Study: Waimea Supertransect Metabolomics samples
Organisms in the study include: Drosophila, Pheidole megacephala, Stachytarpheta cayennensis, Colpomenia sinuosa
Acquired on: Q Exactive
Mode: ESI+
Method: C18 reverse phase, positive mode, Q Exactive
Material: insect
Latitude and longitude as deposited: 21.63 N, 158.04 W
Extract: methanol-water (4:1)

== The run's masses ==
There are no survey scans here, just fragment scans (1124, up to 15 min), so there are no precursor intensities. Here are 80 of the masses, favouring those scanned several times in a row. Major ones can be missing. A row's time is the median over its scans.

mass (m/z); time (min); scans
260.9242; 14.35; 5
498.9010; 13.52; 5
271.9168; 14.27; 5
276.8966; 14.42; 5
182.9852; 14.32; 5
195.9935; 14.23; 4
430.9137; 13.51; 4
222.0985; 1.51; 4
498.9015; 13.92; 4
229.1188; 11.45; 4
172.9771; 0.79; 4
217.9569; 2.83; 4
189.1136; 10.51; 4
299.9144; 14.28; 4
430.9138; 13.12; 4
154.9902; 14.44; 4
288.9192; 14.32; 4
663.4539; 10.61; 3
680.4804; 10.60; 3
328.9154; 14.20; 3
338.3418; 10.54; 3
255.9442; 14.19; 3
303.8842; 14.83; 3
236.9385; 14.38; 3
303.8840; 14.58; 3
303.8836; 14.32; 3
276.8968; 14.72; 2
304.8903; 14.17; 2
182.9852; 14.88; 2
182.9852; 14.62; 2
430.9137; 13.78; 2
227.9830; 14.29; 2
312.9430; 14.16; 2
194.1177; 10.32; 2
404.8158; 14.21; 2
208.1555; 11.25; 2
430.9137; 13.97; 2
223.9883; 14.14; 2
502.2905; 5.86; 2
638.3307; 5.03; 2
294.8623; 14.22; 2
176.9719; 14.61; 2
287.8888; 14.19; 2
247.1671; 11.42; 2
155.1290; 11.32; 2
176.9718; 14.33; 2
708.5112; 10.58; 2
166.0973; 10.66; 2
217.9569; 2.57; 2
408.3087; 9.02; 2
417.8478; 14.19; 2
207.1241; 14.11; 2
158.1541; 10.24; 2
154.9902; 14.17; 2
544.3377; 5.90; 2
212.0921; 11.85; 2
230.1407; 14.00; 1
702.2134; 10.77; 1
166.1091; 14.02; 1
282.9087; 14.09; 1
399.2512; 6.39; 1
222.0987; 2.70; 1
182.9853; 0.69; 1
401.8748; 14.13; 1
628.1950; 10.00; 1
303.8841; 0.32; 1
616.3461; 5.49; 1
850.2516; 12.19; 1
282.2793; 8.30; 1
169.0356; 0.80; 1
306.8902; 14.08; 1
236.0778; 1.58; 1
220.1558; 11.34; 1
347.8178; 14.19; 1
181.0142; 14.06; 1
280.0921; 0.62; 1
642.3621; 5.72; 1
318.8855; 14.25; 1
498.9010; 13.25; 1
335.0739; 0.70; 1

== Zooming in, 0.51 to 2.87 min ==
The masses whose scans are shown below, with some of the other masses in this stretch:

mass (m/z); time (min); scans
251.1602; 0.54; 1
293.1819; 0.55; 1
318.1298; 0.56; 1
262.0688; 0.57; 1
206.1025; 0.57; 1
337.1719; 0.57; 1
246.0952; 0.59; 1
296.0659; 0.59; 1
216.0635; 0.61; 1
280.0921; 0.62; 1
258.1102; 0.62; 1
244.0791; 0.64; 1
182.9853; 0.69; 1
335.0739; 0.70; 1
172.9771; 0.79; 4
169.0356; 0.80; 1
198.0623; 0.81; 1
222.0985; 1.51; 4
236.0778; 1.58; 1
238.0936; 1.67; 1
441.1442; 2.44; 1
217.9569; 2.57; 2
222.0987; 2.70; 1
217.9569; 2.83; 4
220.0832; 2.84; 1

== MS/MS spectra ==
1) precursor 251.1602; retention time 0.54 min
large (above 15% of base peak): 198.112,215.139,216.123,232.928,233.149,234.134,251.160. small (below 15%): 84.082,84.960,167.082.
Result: Likely formula C10H22N2O5 ([M+H]+, ion C10H23N2O5+). Class: Organooxygen compounds.
Peak formulas, by exact mass: 84.082 C5H10N+; 167.082 C8H11N2O2+; 198.112 C10H16NO3+; 215.139 C10H19N2O3+; 216.123 C10H18NO4+; 234.134 C10H20NO5+; 251.160 C10H23N2O5+ precursor
Possible structures for C10H22N2O5 [M+H]+ (probability): NCCCCNCC(=O)C(O)C(O)C(O)CO (in silico): 7%; NCCCCNCC1(O)OC(CO)C(O)C1O (in silico): 3%; NCCCCNCC1(O)OCC(O)C(O)C1O (in silico): 3%; none of these: 87%

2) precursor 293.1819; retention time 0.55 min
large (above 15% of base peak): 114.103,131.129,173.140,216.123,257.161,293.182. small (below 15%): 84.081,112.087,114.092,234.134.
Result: Likely formula C11H24N4O5 ([M+H]+, ion C11H25N4O5+). Class: Organooxygen compounds.
Peak formulas, by exact mass: 84.081 C5H10N+; 112.087 C5H10N3+; 114.092 C6H12NO+; 114.103 C5H12N3+; 131.129 C5H15N4+; 173.140 C7H17N4O+; 216.123 C10H18NO4+; 234.134 C10H20NO5+; 257.161 C11H21N4O3+; 293.182 C11H25N4O5+ precursor
Possible structures for C11H24N4O5 [M+H]+ (probability): NC(N)=NCCCCNCC(=O)C(O)C(O)C(O)CO (in silico): 10%; NC(N)=NCCCCNC(C=O)C(O)C(O)C(O)CO (in silico): 5%; NC(N)=NCCCCNCC1(O)OCC(O)C(O)C1O (in silico): 3%; none of these: 82%

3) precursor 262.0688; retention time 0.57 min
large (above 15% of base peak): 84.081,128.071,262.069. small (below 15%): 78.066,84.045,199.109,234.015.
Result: Likely formula C8H17NO6 ([M+K]+, ion C8H17KNO6+). Class: Organooxygen compounds. This ion alone may not settle the call.
Peak formulas, by exact mass: 84.045 C4H6NO+; 84.081 C5H10N+; 128.071 C6H10NO2+; 262.069 C8H17KNO6+ precursor

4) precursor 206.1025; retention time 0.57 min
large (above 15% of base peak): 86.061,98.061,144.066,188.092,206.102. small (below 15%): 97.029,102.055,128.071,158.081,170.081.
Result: The ion is C8H16NO5+.
Peak formulas, by exact mass: 86.061 C4H8NO+; 97.029 C5H5O2+; 98.061 C5H8NO+; 128.071 C6H10NO2+; 144.066 C6H10NO3+; 158.081 C7H12NO3+; 170.081 C8H12NO3+; 188.092 C8H14NO4+; 206.102 C8H16NO5+ precursor

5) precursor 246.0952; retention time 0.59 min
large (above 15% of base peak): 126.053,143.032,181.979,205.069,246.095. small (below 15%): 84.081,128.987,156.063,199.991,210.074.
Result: Appears at about the same time as scan 3, and together they fit one molecule, C8H17NO6, as [M+K]+ there and [M+Na]+ here. So this ion is probably C8H17NNaO6+.
Peak formulas, by exact mass: 84.081 C5H10N+; 126.053 C4H9NNaO2+; 143.032 C4H8NaO4+; 156.063 C5H11NNaO3+; 205.069 C6H14NaO6+; 246.095 C8H17NNaO6+ precursor
Possible structures for C8H17NO6 [M+Na]+ (probability): O=CC(NCCO)C(O)C(O)C(O)CO (in silico): 20%; 2-(2-aminoethoxy)-3,4,5,6-tetrahydroxyhexanal, NCCOC(C=O)C(O)C(O)C(O)CO: 6%; none of these: 74%

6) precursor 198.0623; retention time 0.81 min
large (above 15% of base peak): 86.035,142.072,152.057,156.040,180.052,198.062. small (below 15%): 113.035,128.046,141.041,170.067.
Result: The ion is C6H8N5O3+.
Peak formulas, by exact mass: 113.035 C4H5N2O2+; 128.046 C4H6N3O2+; 141.041 C4H5N4O2+; 152.057 C5H6N5O+; 156.040 C5H6N3O3+; 170.067 C5H8N5O2+; 180.052 C6H6N5O2+; 198.062 C6H8N5O3+ precursor
Possible structures for C6H7N5O3 [M+H]+ (probability): CN1C(=O)NC2=NNC=NC2(O)C1=O: 21%; Nc1nc2c(c(=O)[nH]1)NC(=O)C(O)N2 (in silico): 7%; 2-amino-4-hydroxy-9-methyl-1H-purine-6,8-dione, CN1C(=O)N=C2C(=O)NC(N)=NC21O: 4%; none of these: 68%

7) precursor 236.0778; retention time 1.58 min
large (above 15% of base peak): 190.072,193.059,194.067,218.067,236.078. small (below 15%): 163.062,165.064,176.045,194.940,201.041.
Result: Likely formula C9H9N5O3 ([M+H]+, ion C9H10N5O3+). Class: Pteridines and derivatives.
Peak formulas, by exact mass: 163.062 C7H7N4O+; 190.072 C8H8N5O+; 193.059 C7H7N5O2+•; 201.041 C9H5N4O2+; 218.067 C9H8N5O2+; 236.078 C9H10N5O3+ precursor
Possible structures for C9H9N5O3 [M+H]+ (probability): 2-amino-6-(1-hydroxy-2-oxopropyl)-3H-pteridin-4-one, CC(=O)C(O)c1cnc2nc(N)[nH]c(=O)c2n1: 25%; CC(O)=Cc1nc2c(=O)[nH]c(N)nc2[nH]c1=O: 7%; none of these: 68%

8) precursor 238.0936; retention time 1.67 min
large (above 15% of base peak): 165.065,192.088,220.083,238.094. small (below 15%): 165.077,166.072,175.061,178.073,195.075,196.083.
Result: C9H11N5O3, seen as [M+H]+. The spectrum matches Sepiapterin, CC(O)C(=O)C1=Nc2c(O)nc(=N)[nH]c2NC1 (MSI level 2). Compound class: Organoheterocyclic compounds / Pteridines and derivatives.
Peak formulas, by exact mass: 165.065 C6H7N5O+•; 166.072 C6H8N5O+ (*C1=Nc2c(O)nc(=N)[nH]c2NC1); 175.061 C8H7N4O+; 178.073 C7H8N5O+; 192.088 C8H10N5O+; 220.083 C9H10N5O2+; 238.094 C9H12N5O3+ precursor

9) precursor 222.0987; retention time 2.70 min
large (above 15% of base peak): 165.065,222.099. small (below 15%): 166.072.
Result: Likely formula C9H11N5O2 ([M+H]+, ion C9H12N5O2+). Class: Pteridines and derivatives.
Peak formulas, by exact mass: 165.065 C6H7N5O+•; 166.072 C6H8N5O+; 222.099 C9H12N5O2+ precursor

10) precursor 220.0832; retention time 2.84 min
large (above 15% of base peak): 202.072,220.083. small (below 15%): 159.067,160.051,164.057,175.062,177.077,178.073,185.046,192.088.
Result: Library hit: CCC(=O)c1cnc2[nH]c(N)nc(=O)c2n1; C9H9N5O2; [M+H]+. Regioisomers cannot be ruled out by MS2.
Peak formulas, by exact mass: 159.067 C8H7N4+; 160.051 C8H6N3O+; 164.057 C6H6N5O+ (*c1cnc2[nH]c(N)nc(=O)c2n1); 175.062 C8H7N4O+; 177.077 C8H9N4O+; 178.073 C7H8N5O+; 185.046 C9H5N4O+; 192.088 C8H10N5O+; 202.072 C9H8N5O+; 220.083 C9H10N5O2+ precursor

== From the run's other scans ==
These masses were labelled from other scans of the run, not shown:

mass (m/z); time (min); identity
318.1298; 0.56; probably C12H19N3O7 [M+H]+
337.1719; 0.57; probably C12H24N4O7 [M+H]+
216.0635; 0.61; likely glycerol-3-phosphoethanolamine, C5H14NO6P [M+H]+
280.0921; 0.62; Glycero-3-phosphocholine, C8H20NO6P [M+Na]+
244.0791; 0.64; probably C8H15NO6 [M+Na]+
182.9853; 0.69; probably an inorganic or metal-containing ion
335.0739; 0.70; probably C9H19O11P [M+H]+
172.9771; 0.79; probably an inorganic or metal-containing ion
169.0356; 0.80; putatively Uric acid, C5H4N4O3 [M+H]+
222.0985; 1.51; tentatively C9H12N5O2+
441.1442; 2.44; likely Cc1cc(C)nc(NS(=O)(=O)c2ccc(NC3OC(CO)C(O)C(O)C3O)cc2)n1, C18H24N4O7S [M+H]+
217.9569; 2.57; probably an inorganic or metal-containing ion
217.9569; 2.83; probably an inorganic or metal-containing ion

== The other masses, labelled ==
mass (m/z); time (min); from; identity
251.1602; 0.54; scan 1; probably C10H22N2O5 [M+H]+
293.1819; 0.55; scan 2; probably C11H24N4O5 [M+H]+
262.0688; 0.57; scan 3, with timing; probably [M+K]+ of the molecule that gives 246.0952 (C8H17NO6)
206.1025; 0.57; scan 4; C8H16NO5+
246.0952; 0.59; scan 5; probably C8H17NO6 [M+Na]+
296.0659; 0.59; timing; probably [M+K]+ of the molecule that gives 280.0921 (Glycero-3-phosphocholine)
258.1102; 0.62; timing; probably [M+H]+ of the molecule that gives 280.0921 (Glycero-3-phosphocholine)
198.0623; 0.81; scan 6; C6H8N5O3+
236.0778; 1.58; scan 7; probably C9H9N5O3 [M+H]+
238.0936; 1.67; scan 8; putatively Sepiapterin, C9H11N5O3 [M+H]+
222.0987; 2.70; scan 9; probably C9H11N5O2 [M+H]+
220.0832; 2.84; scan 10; putatively CCC(=O)c1cnc2[nH]c(N)nc(=O)c2n1, C9H9N5O2 [M+H]+

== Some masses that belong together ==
- At 0.59 min, 2 masses probably come from one molecule, C8H17NO6: 246.0952 [M+Na]+ and 262.0688 [M+K]+.
- At 0.62 min, 3 masses probably come from one molecule, Glycero-3-phosphocholine (C8H20NO6P): 280.0921 [M+Na]+, 258.1102 [M+H]+ and 296.0659 [M+K]+.